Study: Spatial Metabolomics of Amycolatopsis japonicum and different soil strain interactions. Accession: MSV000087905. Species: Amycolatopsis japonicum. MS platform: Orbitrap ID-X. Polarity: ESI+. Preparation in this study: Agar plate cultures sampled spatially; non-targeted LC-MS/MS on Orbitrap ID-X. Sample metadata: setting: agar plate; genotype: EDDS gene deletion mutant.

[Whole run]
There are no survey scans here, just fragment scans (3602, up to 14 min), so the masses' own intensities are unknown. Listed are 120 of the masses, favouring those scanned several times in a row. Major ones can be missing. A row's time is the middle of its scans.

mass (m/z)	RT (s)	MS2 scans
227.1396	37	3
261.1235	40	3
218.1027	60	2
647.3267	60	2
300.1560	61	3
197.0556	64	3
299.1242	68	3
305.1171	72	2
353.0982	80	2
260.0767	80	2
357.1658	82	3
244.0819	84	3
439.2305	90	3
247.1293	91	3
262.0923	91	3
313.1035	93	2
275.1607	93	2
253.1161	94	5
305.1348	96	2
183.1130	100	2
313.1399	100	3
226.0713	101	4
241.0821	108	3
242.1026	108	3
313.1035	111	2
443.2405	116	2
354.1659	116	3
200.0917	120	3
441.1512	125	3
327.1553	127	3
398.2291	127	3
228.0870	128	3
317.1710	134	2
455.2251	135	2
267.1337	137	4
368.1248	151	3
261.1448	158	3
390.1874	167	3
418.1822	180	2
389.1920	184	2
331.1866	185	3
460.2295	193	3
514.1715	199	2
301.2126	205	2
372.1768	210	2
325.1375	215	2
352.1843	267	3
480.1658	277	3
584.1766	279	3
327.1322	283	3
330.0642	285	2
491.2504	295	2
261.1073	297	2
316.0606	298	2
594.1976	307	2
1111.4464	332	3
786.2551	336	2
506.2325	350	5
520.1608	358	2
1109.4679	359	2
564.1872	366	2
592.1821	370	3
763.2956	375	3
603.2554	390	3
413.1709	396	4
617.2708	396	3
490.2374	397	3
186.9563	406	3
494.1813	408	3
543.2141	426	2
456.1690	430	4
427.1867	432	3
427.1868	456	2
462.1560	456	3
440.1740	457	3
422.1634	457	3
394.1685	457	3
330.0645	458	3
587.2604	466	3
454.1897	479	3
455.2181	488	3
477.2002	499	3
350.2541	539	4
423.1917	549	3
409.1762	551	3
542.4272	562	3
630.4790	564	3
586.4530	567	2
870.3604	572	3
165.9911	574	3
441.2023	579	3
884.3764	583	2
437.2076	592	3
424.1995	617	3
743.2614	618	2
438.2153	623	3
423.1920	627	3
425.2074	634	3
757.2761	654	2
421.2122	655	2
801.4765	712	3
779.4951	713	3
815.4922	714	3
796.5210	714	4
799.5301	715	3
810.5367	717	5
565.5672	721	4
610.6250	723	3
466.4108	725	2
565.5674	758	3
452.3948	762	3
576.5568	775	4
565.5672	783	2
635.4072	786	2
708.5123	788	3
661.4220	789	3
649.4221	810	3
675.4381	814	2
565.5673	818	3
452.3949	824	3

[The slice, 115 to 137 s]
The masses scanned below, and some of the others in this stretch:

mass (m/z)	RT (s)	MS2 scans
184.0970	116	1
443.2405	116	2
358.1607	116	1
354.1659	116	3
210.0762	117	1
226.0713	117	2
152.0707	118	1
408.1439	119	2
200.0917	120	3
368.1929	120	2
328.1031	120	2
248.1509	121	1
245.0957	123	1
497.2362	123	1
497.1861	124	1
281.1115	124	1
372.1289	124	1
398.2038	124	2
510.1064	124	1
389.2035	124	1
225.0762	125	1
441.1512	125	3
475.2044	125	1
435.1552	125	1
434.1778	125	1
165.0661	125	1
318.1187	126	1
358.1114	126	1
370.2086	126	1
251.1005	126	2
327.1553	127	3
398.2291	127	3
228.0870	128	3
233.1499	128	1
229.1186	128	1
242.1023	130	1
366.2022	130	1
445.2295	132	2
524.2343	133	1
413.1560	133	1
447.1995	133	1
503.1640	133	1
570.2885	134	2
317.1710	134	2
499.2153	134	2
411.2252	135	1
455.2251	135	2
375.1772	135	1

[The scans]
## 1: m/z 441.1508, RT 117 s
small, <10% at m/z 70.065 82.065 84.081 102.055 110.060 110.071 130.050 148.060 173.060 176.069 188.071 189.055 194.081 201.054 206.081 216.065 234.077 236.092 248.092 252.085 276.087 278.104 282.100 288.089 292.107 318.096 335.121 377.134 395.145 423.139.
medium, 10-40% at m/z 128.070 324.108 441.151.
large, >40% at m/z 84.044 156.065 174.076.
Level 4: C19H24N2O10 | [M+H]+.
Fragment ions:
  441.151 = C19H25N2O10+ precursor
  423.139 = C19H23N2O9+ (loss of H2O)
  324.108 = C15H18NO7+
  248.092 = C13H14NO4+
  216.065 = C12H10NO3+
  206.081 = C11H12NO3+
  189.055 = C11H9O3+
  188.071 = C11H10NO2+
  174.076 = C7H12NO4+
  173.060 = C11H9O2+
  156.065 = C7H10NO3+
  148.060 = C5H10NO4+
  130.050 = C5H8NO3+
  128.070 = C6H10NO2+
  110.060 = C6H8NO+
  102.055 = C4H8NO2+
  84.044 = C4H6NO+
  82.065 = C5H8N+
  70.065 = C4H8N+

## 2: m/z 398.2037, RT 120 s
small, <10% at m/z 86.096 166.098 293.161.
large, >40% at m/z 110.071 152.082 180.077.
Ion C17H28N5O6+, likely [M+H]+ of C17H27N5O6; structure open. Confidence 0.98. Likely class: Polypeptides.
Structure candidates for C17H27N5O6 [M+H]+, most likely first:
  CC(=O)NC(Cc1cnc[nH]1)C(=O)NC(CC(C)C)C(=O)NC(CO)C(=O)O (in silico) (0.08)
  CCC(C)C(NC(=O)C(Cc1cnc[nH]1)NC(C)=O)C(=O)NC(CO)C(=O)O (in silico) (0.04)
  not listed (0.88)
Fragment ions:
  293.161 = C14H21N4O3+
  180.077 = C8H10N3O2+
  166.098 = C8H12N3O+
  152.082 = C7H10N3O+
  110.071 = C5H8N3+

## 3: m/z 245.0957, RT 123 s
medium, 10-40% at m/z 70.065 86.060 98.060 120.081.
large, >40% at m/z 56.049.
Composition C10H17N2O3S+; not identified further. Confidence 0.97.
Structure candidates for C10H16N2O3S [M+H]+, most likely first:
  Cyclo(L-Pro-OMet), C[S+]([O-])CCC1NC(=O)C2CCCN2C1=O (0.20)
  CSCCC1NC(=O)C2CC(O)CN2C1=O (0.04)
  not listed (0.76)
Fragment ions:
  120.081 = C8H10N+
  98.060 = C5H8NO+
  86.060 = C4H8NO+
  70.065 = C4H8N+
  56.049 = C3H6N+

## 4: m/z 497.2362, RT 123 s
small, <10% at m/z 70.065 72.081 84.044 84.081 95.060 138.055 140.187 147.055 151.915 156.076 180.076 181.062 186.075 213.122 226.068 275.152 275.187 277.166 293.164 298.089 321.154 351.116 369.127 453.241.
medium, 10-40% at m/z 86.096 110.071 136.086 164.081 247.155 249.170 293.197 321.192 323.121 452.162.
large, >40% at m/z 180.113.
Small ions: 164.081 C8H10N3O+, 156.076 C6H10N3O2+, 138.055 C7H8NO2+, 136.086 C7H10N3+, 110.071 C5H8N3+, 86.096 C5H12N+, 70.065 C4H8N+. Ranked ion formulas (unconfirmed): C21H33N6O8+ 0.10. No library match.

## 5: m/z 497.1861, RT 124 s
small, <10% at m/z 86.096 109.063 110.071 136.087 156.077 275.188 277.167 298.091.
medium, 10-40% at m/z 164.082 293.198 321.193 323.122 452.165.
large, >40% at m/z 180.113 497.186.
Ion C19H30N4NaO10+, likely [M+Na]+ of C19H30N4O10; structure open. Confidence 0.82. Likely class: Carboxylic acids and derivatives. This ion alone may not settle the call.
Fragment ions:
  497.186 = C19H30N4NaO10+ precursor
  452.165 = C18H27N3NaO9+ (loss of CH3NO)
  323.122 = C13H20N2NaO6+
  321.193 = C18H27NO4+•
  277.167 = C17H22N2Na+
  180.113 = C9H14N3O+
  164.082 = C8H10N3O+
  136.087 = C7H10N3+
  110.071 = C5H8N3+
  86.096 = C5H12N+

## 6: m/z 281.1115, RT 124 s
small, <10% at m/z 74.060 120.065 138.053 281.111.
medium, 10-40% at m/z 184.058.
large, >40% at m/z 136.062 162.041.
Small ions: 162.041 C6H4N5O+, 136.062 C5H6N5+. No confident formula. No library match.

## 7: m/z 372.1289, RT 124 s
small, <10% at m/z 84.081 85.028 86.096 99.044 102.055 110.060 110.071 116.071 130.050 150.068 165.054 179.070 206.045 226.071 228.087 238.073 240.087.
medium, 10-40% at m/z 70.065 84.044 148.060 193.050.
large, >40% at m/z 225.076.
Best ion formula, uncertain: C16H22NO9+. Confidence 0.81. Likely class: Carboxylic acids and derivatives.
Fragment ions:
  240.087 = C11H14NO5+
  228.087 = C10H14NO5+
  226.071 = C10H12NO5+
  225.076 = C11H13O5+
  193.050 = C10H9O4+
  179.070 = C10H11O3+
  148.060 = C5H10NO4+
  130.050 = C5H8NO3+
  116.071 = C5H10NO2+
  102.055 = C4H8NO2+
  99.044 = C5H7O2+
  85.028 = C4H5O2+
  84.081 = C5H10N+
  84.044 = C4H6NO+
  70.065 = C4H8N+

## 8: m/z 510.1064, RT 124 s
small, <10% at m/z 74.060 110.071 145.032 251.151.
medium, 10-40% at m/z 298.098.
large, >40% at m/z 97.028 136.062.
Ion C16H25N5O10PS+, likely [M+H]+ of C16H24N5O10PS; structure open. Confidence 0.82. Likely class: Purine nucleotides.
Structure candidates for C16H24N5O10PS [M+H]+, most likely first:
  CSCC1OC(n2cnc3c(=N)n(C4OC(COP(=O)(O)O)C(O)C4O)cnc32)C(O)C1O (in silico) (0.11)
  not listed (0.89)
Fragment ions:
  298.098 = C9H21N3O4PS+
  145.032 = C6H9O2S+
  136.062 = C5H6N5+
  110.071 = C5H8N3+
  97.028 = C5H5O2+

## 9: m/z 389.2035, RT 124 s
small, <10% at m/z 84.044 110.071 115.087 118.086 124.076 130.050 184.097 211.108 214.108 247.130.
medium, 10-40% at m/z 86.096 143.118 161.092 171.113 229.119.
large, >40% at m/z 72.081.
Ion C16H29N4O7+, likely [M+H]+ of C16H28N4O7; structure open. Confidence 0.96.
Fragment ions:
  229.119 = C10H17N2O4+
  214.108 = C10H16NO4+
  211.108 = C10H15N2O3+
  171.113 = C8H15N2O2+
  161.092 = C6H13N2O3+
  143.118 = C7H15N2O+
  110.071 = C5H8N3+
  86.096 = C5H12N+
  84.044 = C4H6NO+
  72.081 = C4H10N+

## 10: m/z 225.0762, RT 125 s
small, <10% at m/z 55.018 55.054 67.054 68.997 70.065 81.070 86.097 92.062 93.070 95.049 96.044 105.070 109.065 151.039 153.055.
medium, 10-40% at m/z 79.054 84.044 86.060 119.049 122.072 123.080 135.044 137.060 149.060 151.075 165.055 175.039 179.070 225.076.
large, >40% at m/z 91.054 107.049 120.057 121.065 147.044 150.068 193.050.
Composition C11H13O5+; not identified further. Confidence 1.00.
Fragment ions:
  225.076 = C11H13O5+ precursor
  193.050 = C10H9O4+ (loss of CH4O)
  179.070 = C10H11O3+ (loss of CH2O2)
  175.039 = C10H7O3+
  165.055 = C9H9O3+ (loss of C2H4O2)
  151.075 = C9H11O2+ (loss of C2H2O3)
  150.068 = C9H10O2+•
  149.060 = C9H9O2+ (loss of C2H4O3)
  147.044 = C9H7O2+ (loss of C2H6O3)
  137.060 = C8H9O2+ (loss of C3H4O3)
  135.044 = C8H7O2+ (loss of C3H6O3)
  123.080 = C8H11O+
  122.072 = C8H10O+•
  121.065 = C8H9O+
  120.057 = C8H8O+•
  119.049 = C8H7O+
  109.065 = C7H9O+
  107.049 = C7H7O+
  95.049 = C6H7O+
  93.070 = C7H9+
  91.054 = C7H7+
  81.070 = C6H9+
  79.054 = C6H7+
  68.997 = C3HO2+
  67.054 = C5H7+
  55.054 = C4H7+
  55.018 = C3H3O+

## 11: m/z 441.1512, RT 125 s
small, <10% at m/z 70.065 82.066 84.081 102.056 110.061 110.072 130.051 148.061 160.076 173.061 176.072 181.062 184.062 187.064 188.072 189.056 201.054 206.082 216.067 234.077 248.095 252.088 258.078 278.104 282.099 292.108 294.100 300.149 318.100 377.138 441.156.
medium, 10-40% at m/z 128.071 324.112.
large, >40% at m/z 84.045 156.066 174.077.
Small ions: 174.077 C8H8N5+, 84.081 C5H10N+, 84.045 C4H6NO+, 82.066 C5H8N+, 70.065 C4H8N+. No confident formula. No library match.

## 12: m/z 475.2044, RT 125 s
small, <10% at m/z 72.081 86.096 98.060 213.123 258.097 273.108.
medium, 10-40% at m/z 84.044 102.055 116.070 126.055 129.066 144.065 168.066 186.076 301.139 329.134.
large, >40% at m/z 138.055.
Elutes with scan 5, and together they fit one molecule, C19H30N4O10, as [M+Na]+ there and [M+H]+ here. That would make the ion C19H31N4O10+.
Structure candidates, most likely first:
  (NAM)-Aq, CC(=O)NC1C(O)OC(CO)C(O)C1OC(C)C(=O)NC(C)C(=O)NC(CCC(=O)O)C(N)=O as [M+H-H2O]+ (0.23)
  CC(=O)NC1C2OCC(O2)C(O)C1OC(C)C(=O)NC(C)C(=O)NC(CCC(=O)O)C(N)=O as [M+H]+ (in silico) (0.08)
  CC(=O)NC(C=O)C(OC(C)C(=O)NC(C)C(=O)NC(CCC(=O)O)C(N)=O)C(O)C(O)CO as [M+H-H2O]+ (0.03)
  not listed (0.66)
Fragment ions:
  329.134 = C14H21N2O7+
  301.139 = C13H21N2O6+
  273.108 = C11H17N2O6+
  186.076 = C8H12NO4+
  168.066 = C8H10NO3+
  144.065 = C6H10NO3+
  138.055 = C7H8NO2+
  129.066 = C5H9N2O2+
  126.055 = C6H8NO2+
  116.070 = C5H10NO2+
  102.055 = C4H8NO2+
  98.060 = C5H8NO+
  84.044 = C4H6NO+

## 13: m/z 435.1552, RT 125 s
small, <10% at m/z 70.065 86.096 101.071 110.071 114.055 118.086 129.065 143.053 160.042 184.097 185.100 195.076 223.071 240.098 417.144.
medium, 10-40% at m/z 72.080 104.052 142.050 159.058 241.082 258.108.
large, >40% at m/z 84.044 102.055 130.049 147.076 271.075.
Ion C16H27N4O8S+, likely [M+H]+ of C16H26N4O8S; structure open. This scan alone may not settle the call. Confidence 0.80.
Structure candidates for C16H26N4O8S [M+H]+, most likely first:
  CSCCC(NC(C)=O)C(=O)NC(CCC(=O)O)C(=O)NC(CC(N)=O)C(=O)O (in silico) (0.13)
  not listed (0.87)
Fragment ions:
  417.144 = C16H25N4O7S+ (loss of H2O)
  271.075 = C11H15N2O4S+
  258.108 = C10H16N3O5+
  241.082 = C10H13N2O5+
  240.098 = C10H14N3O4+
  223.071 = C10H11N2O4+
  195.076 = C9H11N2O3+
  185.100 = C10H17OS+
  184.097 = C9H14NO3+
  160.042 = C6H10NO2S+
  159.058 = C6H11N2OS+
  147.076 = C5H11N2O3+
  142.050 = C6H8NO3+
  130.049 = C5H8NO3+
  129.065 = C5H9N2O2+
  118.086 = C5H12NO2+
  114.055 = C5H8NO2+
  110.071 = C5H8N3+
  104.052 = C4H10NS+
  102.055 = C4H8NO2+
  101.071 = C4H9N2O+
  84.044 = C4H6NO+
  72.080 = C4H10N+

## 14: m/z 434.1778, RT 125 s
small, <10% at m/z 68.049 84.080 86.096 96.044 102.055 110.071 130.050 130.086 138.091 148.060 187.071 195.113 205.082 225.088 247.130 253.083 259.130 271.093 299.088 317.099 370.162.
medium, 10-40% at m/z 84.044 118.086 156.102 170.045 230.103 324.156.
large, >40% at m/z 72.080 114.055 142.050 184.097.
Best ion formula, uncertain: C17H28N3O10+. Confidence 0.51.
Fragment ions:
  370.162 = C16H24N3O7+ (loss of CH2O2 + H2O)
  324.156 = C15H22N3O5+
  230.103 = C10H16NO5+
  225.088 = C10H13N2O4+
  205.082 = C7H13N2O5+
  187.071 = C7H11N2O4+
  184.097 = C9H14NO3+
  170.045 = C7H8NO4+
  156.102 = C8H14NO2+
  142.050 = C6H8NO3+
  138.091 = C8H12NO+
  130.086 = C6H12NO2+
  130.050 = C5H8NO3+
  118.086 = C5H12NO2+
  114.055 = C5H8NO2+
  96.044 = C5H6NO+
  84.080 = C5H10N+
  84.044 = C4H6NO+
  72.080 = C4H10N+

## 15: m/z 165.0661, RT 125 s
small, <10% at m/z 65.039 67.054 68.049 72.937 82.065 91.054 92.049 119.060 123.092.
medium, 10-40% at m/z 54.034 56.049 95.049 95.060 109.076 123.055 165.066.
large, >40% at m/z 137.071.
Composition C8H9N2O2+; not identified further. Confidence 1.00.
Fragment ions:
  165.066 = C8H9N2O2+ precursor
  137.071 = C7H9N2O+ (loss of CO)
  123.055 = C6H7N2O+ (loss of C2H2O)
  119.060 = C7H7N2+ (loss of CH2O2)
  109.076 = C6H9N2+ (loss of C2O2)
  95.060 = C5H7N2+ (loss of C3H2O2)
  95.049 = C6H7O+ (loss of C2H2N2O)
  92.049 = C6H6N+ (loss of C2H3NO2)
  91.054 = C7H7+ (loss of CH2N2O2)
  68.049 = C4H6N+ (loss of C4H3NO2)
  67.054 = C5H7+ (loss of C3H2N2O2)
  56.049 = C3H6N+
  54.034 = C3H4N+

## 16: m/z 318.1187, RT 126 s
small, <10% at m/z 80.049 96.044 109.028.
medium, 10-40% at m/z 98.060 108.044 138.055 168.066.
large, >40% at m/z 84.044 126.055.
Composition C13H20NO8+; not identified further. Confidence 1.00.
Fragment ions:
  168.066 = C8H10NO3+
  138.055 = C7H8NO2+
  126.055 = C6H8NO2+
  109.028 = C6H5O2+
  108.044 = C6H6NO+
  98.060 = C5H8NO+
  84.044 = C4H6NO+
  80.049 = C5H6N+

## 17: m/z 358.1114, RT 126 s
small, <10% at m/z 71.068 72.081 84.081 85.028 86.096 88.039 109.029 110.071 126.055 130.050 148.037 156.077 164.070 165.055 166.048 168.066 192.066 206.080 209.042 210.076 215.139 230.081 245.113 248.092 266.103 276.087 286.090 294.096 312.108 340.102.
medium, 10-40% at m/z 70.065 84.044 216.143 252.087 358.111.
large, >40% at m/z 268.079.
Ion C13H21NNaO9+, likely [M+Na]+ of C13H21NO9; structure open. Confidence 0.96. Likely class: Organooxygen compounds.
Fragment ions:
  358.111 = C13H21NNaO9+ precursor
  286.090 = C10H17NNaO7+ (loss of C3H4O2)
  268.079 = C10H15NNaO6+ (loss of C3H6O3)
  252.087 = C12H14NO5+
  192.066 = C10H10NO3+
  166.048 = C6H9NNaO3+
  130.050 = C5H8NO3+
  126.055 = C6H8NO2+
  109.029 = C6H5O2+
  86.096 = C5H12N+
  85.028 = C4H5O2+
  84.044 = C4H6NO+
  72.081 = C4H10N+
  70.065 = C4H8N+

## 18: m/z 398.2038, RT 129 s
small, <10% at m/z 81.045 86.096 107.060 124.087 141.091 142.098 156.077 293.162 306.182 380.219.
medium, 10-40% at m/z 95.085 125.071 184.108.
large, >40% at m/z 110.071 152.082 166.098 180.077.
Ion C17H28N5O6+, likely [M+H]+ of C17H27N5O6; structure open. Confidence 0.99. Likely class: Polypeptides.
Structure candidates for C17H27N5O6 [M+H]+, most likely first:
  CC(=O)NC(Cc1cnc[nH]1)C(=O)NC(CC(C)C)C(=O)NC(CO)C(=O)O (in silico) (0.08)
  CCC(C)C(NC(=O)C(Cc1cnc[nH]1)NC(C)=O)C(=O)NC(CO)C(=O)O (in silico) (0.04)
  not listed (0.88)
Fragment ions:
  184.108 = C8H14N3O2+
  180.077 = C8H10N3O2+
  166.098 = C8H12N3O+
  152.082 = C7H10N3O+
  141.091 = C8H13O2+
  125.071 = C6H9N2O+
  124.087 = C6H10N3+
  110.071 = C5H8N3+
  107.060 = C6H7N2+
  95.085 = C7H11+

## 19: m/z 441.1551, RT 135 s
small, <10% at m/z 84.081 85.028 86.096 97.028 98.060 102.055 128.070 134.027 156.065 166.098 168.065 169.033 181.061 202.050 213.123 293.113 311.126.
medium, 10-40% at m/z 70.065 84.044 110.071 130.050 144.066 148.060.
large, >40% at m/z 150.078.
Small ions: 150.078 C6H8N5+, 148.060 C5H10NO4+, 144.066 C6H10NO3+, 130.050 C5H8NO3+, 110.071 C5H8N3+, 102.055 C4H8NO2+, 98.060 C5H8NO+, 97.028 C5H5O2+, 84.081 C5H10N+, 84.044 C4H6NO+, 70.065 C4H8N+. Ranked ion formulas (unconfirmed): C17H25N6O6S+ 0.25. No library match.

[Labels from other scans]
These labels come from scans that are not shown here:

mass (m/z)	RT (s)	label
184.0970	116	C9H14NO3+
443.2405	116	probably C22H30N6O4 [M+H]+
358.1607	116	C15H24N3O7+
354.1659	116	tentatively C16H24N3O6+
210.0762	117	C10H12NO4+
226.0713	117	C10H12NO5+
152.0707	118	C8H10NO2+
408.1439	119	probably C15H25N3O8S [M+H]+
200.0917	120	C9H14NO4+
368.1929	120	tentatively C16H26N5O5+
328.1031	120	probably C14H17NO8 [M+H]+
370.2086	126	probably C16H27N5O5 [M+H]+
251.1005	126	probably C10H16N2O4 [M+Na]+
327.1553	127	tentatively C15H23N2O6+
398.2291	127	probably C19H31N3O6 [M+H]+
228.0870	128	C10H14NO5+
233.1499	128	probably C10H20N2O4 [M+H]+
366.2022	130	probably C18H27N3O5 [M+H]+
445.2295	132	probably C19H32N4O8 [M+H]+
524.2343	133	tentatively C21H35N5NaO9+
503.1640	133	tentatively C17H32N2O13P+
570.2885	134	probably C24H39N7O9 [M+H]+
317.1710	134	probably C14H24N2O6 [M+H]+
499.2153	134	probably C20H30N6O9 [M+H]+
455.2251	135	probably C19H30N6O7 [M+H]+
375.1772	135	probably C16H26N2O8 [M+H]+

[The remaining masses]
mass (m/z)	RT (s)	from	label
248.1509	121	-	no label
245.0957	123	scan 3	C10H17N2O3S+
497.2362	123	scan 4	no label
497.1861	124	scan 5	probably C19H30N4O10 [M+Na]+
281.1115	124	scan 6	no label
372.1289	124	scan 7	tentatively C16H22NO9+
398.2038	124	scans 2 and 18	probably C17H27N5O6 [M+H]+
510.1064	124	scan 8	probably C16H24N5O10PS [M+H]+
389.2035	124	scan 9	probably C16H28N4O7 [M+H]+
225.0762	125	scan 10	C11H13O5+
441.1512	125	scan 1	probably C19H24N2O10 [M+H]+
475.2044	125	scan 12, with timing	probably [M+H]+ of the molecule that gives 497.1861 (C19H30N4O10)
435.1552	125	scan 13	probably C16H26N4O8S [M+H]+
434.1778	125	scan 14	tentatively C17H28N3O10+
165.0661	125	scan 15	C8H9N2O2+
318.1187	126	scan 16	C13H20NO8+
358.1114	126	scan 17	probably C13H21NO9 [M+Na]+
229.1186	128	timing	probably [M+H]+ of the molecule that gives 251.1005 (C10H16N2O4)
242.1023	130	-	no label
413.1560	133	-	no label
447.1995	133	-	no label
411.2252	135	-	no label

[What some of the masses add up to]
- At 124 s, 2 masses probably come from one molecule, C19H30N4O10: 497.1861 [M+Na]+ and 475.2044 [M+H]+.
- At 126 s, 2 masses probably come from one molecule, C10H16N2O4: 251.1005 [M+Na]+ and 229.1186 [M+H]+.